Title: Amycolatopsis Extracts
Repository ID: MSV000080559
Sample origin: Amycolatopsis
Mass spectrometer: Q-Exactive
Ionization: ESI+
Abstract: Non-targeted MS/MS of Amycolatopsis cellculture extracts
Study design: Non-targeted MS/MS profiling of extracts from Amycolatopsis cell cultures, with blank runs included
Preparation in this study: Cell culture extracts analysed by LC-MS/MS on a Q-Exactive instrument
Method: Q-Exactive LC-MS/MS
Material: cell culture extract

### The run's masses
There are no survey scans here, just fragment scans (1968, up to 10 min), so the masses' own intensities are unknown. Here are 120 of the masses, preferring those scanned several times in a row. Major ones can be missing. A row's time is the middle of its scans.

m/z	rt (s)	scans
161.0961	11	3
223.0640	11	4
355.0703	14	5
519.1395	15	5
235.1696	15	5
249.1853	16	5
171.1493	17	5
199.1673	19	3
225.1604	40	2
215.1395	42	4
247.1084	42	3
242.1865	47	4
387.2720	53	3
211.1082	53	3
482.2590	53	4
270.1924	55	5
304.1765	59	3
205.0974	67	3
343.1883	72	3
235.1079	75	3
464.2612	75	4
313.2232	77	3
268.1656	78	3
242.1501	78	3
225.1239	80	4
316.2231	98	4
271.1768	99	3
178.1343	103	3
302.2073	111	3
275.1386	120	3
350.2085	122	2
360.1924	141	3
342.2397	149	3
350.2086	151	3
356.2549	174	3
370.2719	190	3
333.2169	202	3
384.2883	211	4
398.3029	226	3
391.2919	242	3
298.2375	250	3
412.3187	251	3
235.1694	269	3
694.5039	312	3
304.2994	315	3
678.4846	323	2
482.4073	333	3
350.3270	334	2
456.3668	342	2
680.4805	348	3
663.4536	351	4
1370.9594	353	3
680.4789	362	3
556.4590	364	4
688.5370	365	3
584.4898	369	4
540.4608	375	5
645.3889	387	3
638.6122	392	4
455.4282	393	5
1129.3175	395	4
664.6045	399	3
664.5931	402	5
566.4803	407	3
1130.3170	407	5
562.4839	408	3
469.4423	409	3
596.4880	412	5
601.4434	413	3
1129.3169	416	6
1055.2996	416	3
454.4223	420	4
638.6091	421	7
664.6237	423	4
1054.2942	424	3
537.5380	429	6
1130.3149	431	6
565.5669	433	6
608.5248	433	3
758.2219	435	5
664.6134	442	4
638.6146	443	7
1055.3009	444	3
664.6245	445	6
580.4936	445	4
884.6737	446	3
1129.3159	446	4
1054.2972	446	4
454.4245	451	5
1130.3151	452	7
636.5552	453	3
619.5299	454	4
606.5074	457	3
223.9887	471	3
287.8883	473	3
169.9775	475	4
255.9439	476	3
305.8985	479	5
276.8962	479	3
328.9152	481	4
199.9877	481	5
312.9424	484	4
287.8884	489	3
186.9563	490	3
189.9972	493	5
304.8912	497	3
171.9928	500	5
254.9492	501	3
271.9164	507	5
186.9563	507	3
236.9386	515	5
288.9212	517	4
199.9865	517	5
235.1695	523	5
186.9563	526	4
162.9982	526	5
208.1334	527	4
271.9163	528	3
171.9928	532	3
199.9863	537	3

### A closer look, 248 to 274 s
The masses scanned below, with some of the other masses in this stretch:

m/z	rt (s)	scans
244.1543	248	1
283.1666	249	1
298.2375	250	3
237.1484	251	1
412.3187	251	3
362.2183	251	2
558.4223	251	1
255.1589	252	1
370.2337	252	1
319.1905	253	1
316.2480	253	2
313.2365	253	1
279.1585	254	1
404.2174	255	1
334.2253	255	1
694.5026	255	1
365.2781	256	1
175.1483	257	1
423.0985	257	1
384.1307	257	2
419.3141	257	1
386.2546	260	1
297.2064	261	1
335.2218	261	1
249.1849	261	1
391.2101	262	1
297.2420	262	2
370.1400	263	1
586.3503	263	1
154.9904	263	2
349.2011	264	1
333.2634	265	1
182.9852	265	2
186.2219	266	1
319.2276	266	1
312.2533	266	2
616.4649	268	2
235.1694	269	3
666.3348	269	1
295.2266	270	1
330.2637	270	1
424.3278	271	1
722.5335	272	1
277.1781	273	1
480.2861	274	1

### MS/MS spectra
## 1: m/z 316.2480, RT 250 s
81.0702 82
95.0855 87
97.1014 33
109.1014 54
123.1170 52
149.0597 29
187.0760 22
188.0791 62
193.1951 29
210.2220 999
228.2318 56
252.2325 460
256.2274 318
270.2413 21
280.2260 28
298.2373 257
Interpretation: Composition C17H34NO4+; not identified further. (p = 0.99). Likely class: Carboxylic acids and derivatives.
Assigned peaks:
  298.2373 C17H32NO3+
  256.2274 C15H30NO2+
  252.2325 C16H30NO+
  228.2318 C14H30NO+
  210.2220 C14H28N+
  123.1170 C9H15+
  109.1014 C8H13+
  95.0855 C7H11+
  81.0702 C6H9+

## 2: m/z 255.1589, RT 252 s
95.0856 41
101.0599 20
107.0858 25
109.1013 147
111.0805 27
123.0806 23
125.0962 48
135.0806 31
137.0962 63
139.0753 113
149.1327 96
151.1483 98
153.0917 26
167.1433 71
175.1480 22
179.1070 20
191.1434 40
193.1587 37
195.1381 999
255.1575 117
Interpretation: Composition C14H23O4+; not identified further. (p = 0.99).
Assigned peaks:
  255.1575 C14H23O4+ (precursor)
  195.1381 C12H19O2+
  167.1433 C11H19O+
  151.1483 C11H19+
  149.1327 C11H17+
  139.0753 C8H11O2+
  137.0962 C9H13O+
  125.0962 C8H13O+
  109.1013 C8H13+
  95.0856 C7H11+

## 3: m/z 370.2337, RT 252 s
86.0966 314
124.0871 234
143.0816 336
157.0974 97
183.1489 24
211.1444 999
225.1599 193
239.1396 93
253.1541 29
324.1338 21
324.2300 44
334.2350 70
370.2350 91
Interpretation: Ion formula probably C18H32N3O5+. (p = 0.71).
Assigned peaks:
  370.2350 C18H32N3O5+ (precursor)
  324.2300 C17H30N3O3+
  239.1396 C12H19N2O3+
  225.1599 C12H21N2O2+
  211.1444 C11H19N2O2+
  157.0974 C7H13N2O2+
  143.0816 C6H11N2O2+
  124.0871 C6H10N3+
  86.0966 C5H12N+

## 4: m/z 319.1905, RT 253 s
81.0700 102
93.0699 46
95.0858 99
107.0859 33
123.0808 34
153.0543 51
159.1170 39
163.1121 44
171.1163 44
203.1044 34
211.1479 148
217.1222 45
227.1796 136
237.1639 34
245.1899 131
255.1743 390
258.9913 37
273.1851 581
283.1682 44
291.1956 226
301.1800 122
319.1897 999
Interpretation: Composition C19H27O4+; not identified further. (p = 1.00).
Assigned peaks:
  319.1897 C19H27O4+ (precursor)
  301.1800 C19H25O3+
  291.1956 C18H27O3+
  283.1682 C19H23O2+
  273.1851 C18H25O2+
  255.1743 C18H23O+
  245.1899 C17H25O+
  237.1639 C18H21+
  227.1796 C17H23+
  217.1222 C14H17O2+
  211.1479 C16H19+
  171.1163 C13H15+
  163.1121 C11H15O+
  159.1170 C12H15+
  153.0543 C8H9O3+
  123.0808 C8H11O+
  107.0859 C8H11+
  95.0858 C7H11+
  93.0699 C7H9+
  81.0700 C6H9+

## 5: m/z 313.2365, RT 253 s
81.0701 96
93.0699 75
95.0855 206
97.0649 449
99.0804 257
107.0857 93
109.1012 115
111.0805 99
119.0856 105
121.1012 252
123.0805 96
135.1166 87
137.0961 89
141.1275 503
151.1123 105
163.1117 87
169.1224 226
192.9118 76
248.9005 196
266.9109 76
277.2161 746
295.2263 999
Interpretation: Composition C18H33O4+; not identified further. (p = 1.00).
Assigned peaks:
  295.2263 C18H31O3+
  277.2161 C18H29O2+
  169.1224 C10H17O2+
  163.1117 C11H15O+
  151.1123 C10H15O+
  141.1275 C9H17O+
  137.0961 C9H13O+
  135.1166 C10H15+
  123.0805 C8H11O+
  121.1012 C9H13+
  119.0856 C9H11+
  111.0805 C7H11O+
  109.1012 C8H13+
  107.0857 C8H11+
  99.0804 C6H11O+
  97.0649 C6H9O+
  95.0855 C7H11+
  93.0699 C7H9+
  81.0701 C6H9+

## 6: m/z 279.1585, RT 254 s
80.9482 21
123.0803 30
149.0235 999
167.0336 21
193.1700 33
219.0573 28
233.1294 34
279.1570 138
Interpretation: Likely formula C16H22O4 ([M+H]+, ion C16H23O4+). (p = 0.76). Likely class: Benzene and substituted derivatives.
Assigned peaks:
  279.1570 C16H23O4+ (precursor)
  149.0235 C8H5O3+

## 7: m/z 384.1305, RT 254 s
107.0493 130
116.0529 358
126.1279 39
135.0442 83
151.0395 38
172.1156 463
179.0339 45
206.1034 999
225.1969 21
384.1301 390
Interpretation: Tentative formulas, best first: C18H26NO4S2+, score 0.81. Top candidate: [M+H]+ of C18H25NO4S2. If C18H26NO4S2+: fragment formulas: 206.1034 C9H20NS2+, 179.0339 C9H7O4+, 172.1156 C9H18NS+, 135.0442 C8H7O2+, 116.0529 C5H10NS+, 107.0493 C7H7O+. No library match.

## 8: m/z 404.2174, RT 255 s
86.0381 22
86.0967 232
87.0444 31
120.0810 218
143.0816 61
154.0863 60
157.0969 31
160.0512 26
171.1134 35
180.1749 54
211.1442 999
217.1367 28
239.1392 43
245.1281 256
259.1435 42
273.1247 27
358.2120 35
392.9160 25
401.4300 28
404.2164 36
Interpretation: Composition C21H30N3O5+; not identified further. (p = 0.97).
Assigned peaks:
  404.2164 C21H30N3O5+ (precursor)
  259.1435 C15H19N2O2+
  245.1281 C14H17N2O2+
  239.1392 C12H19N2O3+
  211.1442 C11H19N2O2+
  180.1749 C12H22N+
  154.0863 C8H12NO2+
  143.0816 C6H11N2O2+
  120.0810 C8H10N+
  86.0967 C5H12N+

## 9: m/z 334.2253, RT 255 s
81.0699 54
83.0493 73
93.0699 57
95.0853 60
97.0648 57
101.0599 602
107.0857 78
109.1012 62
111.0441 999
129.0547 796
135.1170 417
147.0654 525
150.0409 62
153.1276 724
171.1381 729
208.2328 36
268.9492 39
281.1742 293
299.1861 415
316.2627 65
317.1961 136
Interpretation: Fragments with one fitting formula: 171.1381 C10H19O2+, 153.1276 C10H17O+, 135.1170 C10H15+, 129.0547 C6H9O3+, 111.0441 C6H7O2+, 109.1012 C8H13+, 107.0857 C8H11+, 101.0599 C5H9O2+, 97.0648 C6H9O+, 95.0853 C7H11+, 93.0699 C7H9+, 83.0493 C5H7O+, 81.0699 C6H9+. No formula scored well. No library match.

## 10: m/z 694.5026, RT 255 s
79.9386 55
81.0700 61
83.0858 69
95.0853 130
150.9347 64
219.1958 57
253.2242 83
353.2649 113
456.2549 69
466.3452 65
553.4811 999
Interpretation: [M+NH4]+ of C36H69O9P; a weak lead is CCCCCCC=CCCCCCCCCCC(=O)OC(COC(=O)CCCCCCCCCCCC)COP(=O)(O)OCCO or something close to it. (p = 0.51). Likely class: Glycerophospholipids.
Assigned peaks:
  553.4811 C34H65O5+
  219.1958 C12H27O3+
  95.0853 C7H11+
  83.0858 C6H11+
  81.0700 C6H9+
Candidates for C36H69O9P [M+NH4]+, with the chance of each:
  CCCCCCC=CCCCCCCCCCC(=O)OC(COC(=O)CCCCCCCCCCCC)COP(=O)(O)OCCO, p=0.20
  something else, p=0.80

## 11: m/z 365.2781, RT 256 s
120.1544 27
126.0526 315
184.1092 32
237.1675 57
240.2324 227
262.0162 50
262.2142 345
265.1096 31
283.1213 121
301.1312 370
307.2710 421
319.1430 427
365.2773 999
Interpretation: Ion formula probably C19H38N2NaO3+. (p = 0.67).
Assigned peaks:
  365.2773 C19H38N2NaO3+ (precursor)
  307.2710 C17H36N2NaO+
  262.2142 C15H29NNaO+
  240.2324 C15H30NO+
  126.0526 C4H9NNaO2+

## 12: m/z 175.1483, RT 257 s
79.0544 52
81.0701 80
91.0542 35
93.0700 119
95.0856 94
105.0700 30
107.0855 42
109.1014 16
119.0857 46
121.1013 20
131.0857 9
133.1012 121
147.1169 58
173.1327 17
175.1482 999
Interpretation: Composition C13H19+; not identified further. May be an in-source fragment. (p = 1.00).
Assigned peaks:
  175.1482 C13H19+ (precursor)
  147.1169 C11H15+
  133.1012 C10H13+
  131.0857 C10H11+
  121.1013 C9H13+
  119.0857 C9H11+
  109.1014 C8H13+
  107.0855 C8H11+
  105.0700 C8H9+
  95.0856 C7H11+
  93.0700 C7H9+
  91.0542 C7H7+
  81.0701 C6H9+
  79.0544 C6H7+

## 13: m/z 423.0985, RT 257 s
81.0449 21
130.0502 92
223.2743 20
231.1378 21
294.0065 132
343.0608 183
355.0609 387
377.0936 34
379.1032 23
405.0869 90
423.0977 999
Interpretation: Neutral losses: H2O to 405.0869. Fragments with one fitting formula: 130.0502 C5H8NO3+, 81.0449 C4H5N2+. Tentative formulas, best first: C20H20N2NaO5S+, score 0.13. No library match.

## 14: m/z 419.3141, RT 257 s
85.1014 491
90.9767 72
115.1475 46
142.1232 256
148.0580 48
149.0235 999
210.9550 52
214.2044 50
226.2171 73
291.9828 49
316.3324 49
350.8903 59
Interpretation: [M+H]+ of C26H42O4; probably Diisononyl phthalate, CC(C)CCCCCCOC(=O)c1ccccc1C(=O)OCCCCCCC(C)C or a near isomer. (p = 0.82). Likely class: Benzene and substituted derivatives.
Assigned peaks:
  149.0235 C8H5O3+
  115.1475 C8H19+
  85.1014 C6H13+
Candidates for C26H42O4 [M+H]+, with the chance of each:
  Diisononyl phthalate, CC(C)CCCCCCOC(=O)c1ccccc1C(=O)OCCCCCCC(C)C, p=0.31
  Bis(3,5,5-trimethylhexyl) phthalate, CC(CCOC(=O)c1ccccc1C(=O)OCCC(C)CC(C)(C)C)CC(C)(C)C, p=0.04
  something else, p=0.65

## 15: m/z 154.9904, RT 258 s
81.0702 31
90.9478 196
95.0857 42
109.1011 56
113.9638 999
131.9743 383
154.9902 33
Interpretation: Reads as iron adduct ion (FeC4H7N2O+). (p = 0.92)

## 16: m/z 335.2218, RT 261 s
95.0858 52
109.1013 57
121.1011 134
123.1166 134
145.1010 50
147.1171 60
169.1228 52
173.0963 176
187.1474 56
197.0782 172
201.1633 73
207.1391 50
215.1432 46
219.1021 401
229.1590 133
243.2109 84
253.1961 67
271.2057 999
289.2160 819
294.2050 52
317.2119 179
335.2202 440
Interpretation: Composition C20H31O4+; not identified further. (p = 1.00).
Assigned peaks:
  335.2202 C20H31O4+ (precursor)
  317.2119 C20H29O3+
  289.2160 C19H29O2+
  271.2057 C19H27O+
  253.1961 C19H25+
  243.2109 C18H27+
  229.1590 C16H21O+
  219.1021 C13H15O3+
  215.1432 C15H19O+
  207.1391 C13H19O2+
  201.1633 C15H21+
  187.1474 C14H19+
  173.0963 C12H13O+
  169.1228 C10H17O2+
  147.1171 C11H15+
  145.1010 C11H13+
  123.1166 C9H15+
  121.1011 C9H13+
  109.1013 C8H13+
  95.0858 C7H11+

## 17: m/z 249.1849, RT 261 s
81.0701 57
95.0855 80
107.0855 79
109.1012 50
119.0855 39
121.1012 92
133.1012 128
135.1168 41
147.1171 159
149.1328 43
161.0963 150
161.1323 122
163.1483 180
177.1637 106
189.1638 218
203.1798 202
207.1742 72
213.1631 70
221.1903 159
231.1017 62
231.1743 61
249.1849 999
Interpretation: Composition C16H25O2+; not identified further. (p = 1.00).
Assigned peaks:
  249.1849 C16H25O2+ (precursor)
  231.1743 C16H23O+
  221.1903 C15H25O+
  213.1631 C16H21+
  207.1742 C14H23O+
  203.1798 C15H23+
  189.1638 C14H21+
  177.1637 C13H21+
  163.1483 C12H19+
  161.1323 C12H17+
  161.0963 C11H13O+
  149.1328 C11H17+
  147.1171 C11H15+
  135.1168 C10H15+
  133.1012 C10H13+
  121.1012 C9H13+
  119.0855 C9H11+
  109.1012 C8H13+
  107.0855 C8H11+
  95.0855 C7H11+
  81.0701 C6H9+

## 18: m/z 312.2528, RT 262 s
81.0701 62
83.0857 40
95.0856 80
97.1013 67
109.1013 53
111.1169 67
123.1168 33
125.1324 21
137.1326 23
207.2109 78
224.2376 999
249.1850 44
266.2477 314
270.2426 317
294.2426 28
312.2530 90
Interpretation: Likely formula C18H33NO3 ([M+H]+, ion C18H34NO3+). (p = 0.74). Likely class: Carboxylic acids and derivatives.
Assigned peaks:
  312.2530 C18H34NO3+ (precursor)
  270.2426 C16H32NO2+
  266.2477 C17H32NO+
  249.1850 C16H25O2+
  224.2376 C15H30N+
  207.2109 C15H27+
  111.1169 C8H15+
  109.1013 C8H13+
  97.1013 C7H13+
  95.0856 C7H11+
  81.0701 C6H9+
Candidates for C18H33NO3 [M+H]+, with the chance of each:
  CCCCCCC=CCCCCCCC(NC(C)=O)C(=O)O (in silico), p=0.16
  something else, p=0.84

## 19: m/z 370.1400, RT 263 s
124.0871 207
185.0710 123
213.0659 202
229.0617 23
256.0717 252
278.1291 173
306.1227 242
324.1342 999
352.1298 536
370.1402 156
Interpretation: Likely formula C19H19N3O5 ([M+H]+, ion C19H20N3O5+). (p = 0.95).
Assigned peaks:
  370.1402 C19H20N3O5+ (precursor)
  352.1298 C19H18N3O4+
  324.1342 C18H18N3O3+
  306.1227 C18H16N3O2+
  278.1291 C17H16N3O+
  256.0717 C13H10N3O3+
  213.0659 C12H9N2O2+
  185.0710 C11H9N2O+
  124.0871 C6H10N3+

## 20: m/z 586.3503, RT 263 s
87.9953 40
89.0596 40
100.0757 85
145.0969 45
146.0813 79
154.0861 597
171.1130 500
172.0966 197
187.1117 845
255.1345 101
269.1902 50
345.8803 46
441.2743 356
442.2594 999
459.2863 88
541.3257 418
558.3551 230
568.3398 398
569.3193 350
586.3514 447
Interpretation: Composition C32H48N3O7+; not identified further. (p = 0.92).
Assigned peaks:
  586.3514 C32H48N3O7+ (precursor)
  568.3398 C32H46N3O6+
  558.3551 C31H48N3O6+
  541.3257 C31H45N2O6+
  459.2863 C26H39N2O5+
  442.2594 C26H36NO5+
  441.2743 C26H37N2O4+
  269.1902 C19H25O+
  255.1345 C12H19N2O4+
  187.1117 C13H15O+
  172.0966 C8H14NO3+
  171.1130 C8H15N2O2+
  154.0861 C8H12NO2+
  146.0813 C6H12NO3+
  145.0969 C6H13N2O2+
  100.0757 C5H10NO+

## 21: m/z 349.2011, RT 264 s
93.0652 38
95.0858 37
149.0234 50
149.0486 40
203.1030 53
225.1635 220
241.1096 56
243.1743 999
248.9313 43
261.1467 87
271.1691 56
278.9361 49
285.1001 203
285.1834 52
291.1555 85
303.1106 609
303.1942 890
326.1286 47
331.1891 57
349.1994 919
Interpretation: Composition C20H29O5+; not identified further. A better scan would help confirm this.

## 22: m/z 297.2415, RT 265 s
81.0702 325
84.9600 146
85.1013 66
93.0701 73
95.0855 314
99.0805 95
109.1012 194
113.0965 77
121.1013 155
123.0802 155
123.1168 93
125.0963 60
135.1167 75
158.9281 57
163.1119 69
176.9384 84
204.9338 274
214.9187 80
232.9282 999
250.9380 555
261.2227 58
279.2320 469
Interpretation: Composition C18H33O3+; not identified further. Much of the strong signal is not assigned to this ion.

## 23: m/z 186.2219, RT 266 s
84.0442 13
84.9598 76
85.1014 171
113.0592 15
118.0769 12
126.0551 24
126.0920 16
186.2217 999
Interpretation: Composition C12H28N+; not identified further. (p = 0.99). Likely class: Organonitrogen compounds.
Assigned peaks:
  186.2217 C12H28N+ (precursor)
  85.1014 C6H13+

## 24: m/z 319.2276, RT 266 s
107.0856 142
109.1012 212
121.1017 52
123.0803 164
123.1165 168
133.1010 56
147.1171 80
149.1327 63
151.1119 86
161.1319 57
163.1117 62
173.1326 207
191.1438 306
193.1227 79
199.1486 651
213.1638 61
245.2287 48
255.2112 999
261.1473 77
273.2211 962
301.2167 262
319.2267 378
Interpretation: Likely formula C20H30O3 ([M+H]+, ion C20H31O3+). (p = 0.77). Likely class: Prenol lipids.
Assigned peaks:
  319.2267 C20H31O3+ (precursor)
  301.2167 C20H29O2+
  273.2211 C19H29O+
  255.2112 C19H27+
  213.1638 C16H21+
  199.1486 C15H19+
  193.1227 C12H17O2+
  191.1438 C13H19O+
  173.1326 C13H17+
  163.1117 C11H15O+
  161.1319 C12H17+
  151.1119 C10H15O+
  149.1327 C11H17+
  147.1171 C11H15+
  133.1010 C10H13+
  123.1165 C9H15+
  123.0803 C8H11O+
  121.1017 C9H13+
  109.1012 C8H13+
  107.0856 C8H11+
Candidates, with the chance of each:
  Isosteviol, CC12CCC3C(CCC4C(C)(C(=O)O)CCCC34C)(CC1=O)C2 as [M+H]+, p=0.12
  Steviol, C=C1CC23CCC4C(C)(C(=O)O)CCCC4(C)C2CCC1(O)C3 as [M+H]+, p=0.09
  C=C1CCC2C(C)(C(=O)O)CCCC2(C)C1CCC(=CCO)CO as [M+H-H2O]+, p=0.07
  CC(C)C1=CC2(O)CCC3C(C)(C)CCCC34C(=O)OC24CC1 as [M+H]+, p=0.05
  something else, p=0.67

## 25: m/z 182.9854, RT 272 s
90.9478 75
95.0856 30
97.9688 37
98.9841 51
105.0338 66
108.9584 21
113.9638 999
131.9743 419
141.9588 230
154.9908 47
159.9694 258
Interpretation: Reads as inorganic or metal-containing ion. (p = 0.80)

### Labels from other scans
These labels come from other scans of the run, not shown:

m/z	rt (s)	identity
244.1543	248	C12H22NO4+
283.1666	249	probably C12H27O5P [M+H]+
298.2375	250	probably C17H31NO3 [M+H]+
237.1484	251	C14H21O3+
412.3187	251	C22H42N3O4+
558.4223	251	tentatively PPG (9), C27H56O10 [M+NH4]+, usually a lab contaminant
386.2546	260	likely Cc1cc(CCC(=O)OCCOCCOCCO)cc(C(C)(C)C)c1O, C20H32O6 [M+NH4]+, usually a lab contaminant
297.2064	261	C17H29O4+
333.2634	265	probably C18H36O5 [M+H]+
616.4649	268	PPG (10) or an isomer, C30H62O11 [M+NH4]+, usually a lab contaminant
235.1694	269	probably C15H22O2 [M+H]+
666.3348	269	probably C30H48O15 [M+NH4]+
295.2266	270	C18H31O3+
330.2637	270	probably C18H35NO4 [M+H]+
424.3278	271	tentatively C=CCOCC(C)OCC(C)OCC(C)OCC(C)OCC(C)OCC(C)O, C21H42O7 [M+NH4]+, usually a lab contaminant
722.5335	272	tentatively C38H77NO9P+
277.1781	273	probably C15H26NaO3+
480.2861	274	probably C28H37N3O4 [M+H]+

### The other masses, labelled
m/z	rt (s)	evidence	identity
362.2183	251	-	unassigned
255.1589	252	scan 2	C14H23O4+
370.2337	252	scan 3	tentatively C18H32N3O5+
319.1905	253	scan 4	C19H27O4+
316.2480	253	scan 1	C17H34NO4+
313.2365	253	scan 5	C18H33O4+
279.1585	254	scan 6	probably C16H22O4 [M+H]+
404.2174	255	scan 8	C21H30N3O5+
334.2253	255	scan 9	unassigned
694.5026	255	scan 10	tentatively CCCCCCC=CCCCCCCCCCC(=O)OC(COC(=O)CCCCCCCCCCCC)COP(=O)(O)OCCO or an isomer, C36H69O9P [M+NH4]+
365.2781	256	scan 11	tentatively C19H38N2NaO3+
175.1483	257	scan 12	C13H19+
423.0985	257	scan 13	unassigned
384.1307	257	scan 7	unassigned
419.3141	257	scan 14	likely Diisononyl phthalate or an isomer, C26H42O4 [M+H]+, usually a lab contaminant
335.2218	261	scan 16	C20H31O4+
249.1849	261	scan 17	C16H25O2+
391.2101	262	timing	probably [M+Na]+ of the molecule that gives 386.2546 (likely Cc1cc(CCC(=O)OCCOCCOCCO)cc(C(C)(C)C)c1O), usually a lab contaminant
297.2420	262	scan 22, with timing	probably [M+H-2H2O]+ of the molecule that gives 333.2634 (C18H36O5)
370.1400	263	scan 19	probably C19H19N3O5 [M+H]+
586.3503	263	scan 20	C32H48N3O7+
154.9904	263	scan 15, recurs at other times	probably an iron adduct ion (perhaps background, or a peak's tail)
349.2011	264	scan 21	probably C20H29O5+
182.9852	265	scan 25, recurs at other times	probably an inorganic or metal-containing ion (perhaps background, or a peak's tail)
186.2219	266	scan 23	C12H28N+
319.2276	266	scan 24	probably C20H30O3 [M+H]+
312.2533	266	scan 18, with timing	probably [M+H-H2O]+ of the molecule that gives 330.2637 (C18H35NO4)

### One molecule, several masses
- At 260 s, 2 masses probably come from one molecule, likely Cc1cc(CCC(=O)OCCOCCOCCO)cc(C(C)(C)C)c1O (C20H32O6), usually a lab contaminant: 386.2546 [M+NH4]+ and 391.2101 [M+Na]+.
- At 265 s, 2 masses probably come from one molecule, C18H36O5: 333.2634 [M+H]+ and 297.2420 [M+H-2H2O]+.
- At 270 s, 2 masses probably come from one molecule, C18H35NO4: 330.2637 [M+H]+ and 312.2533 [M+H-H2O]+.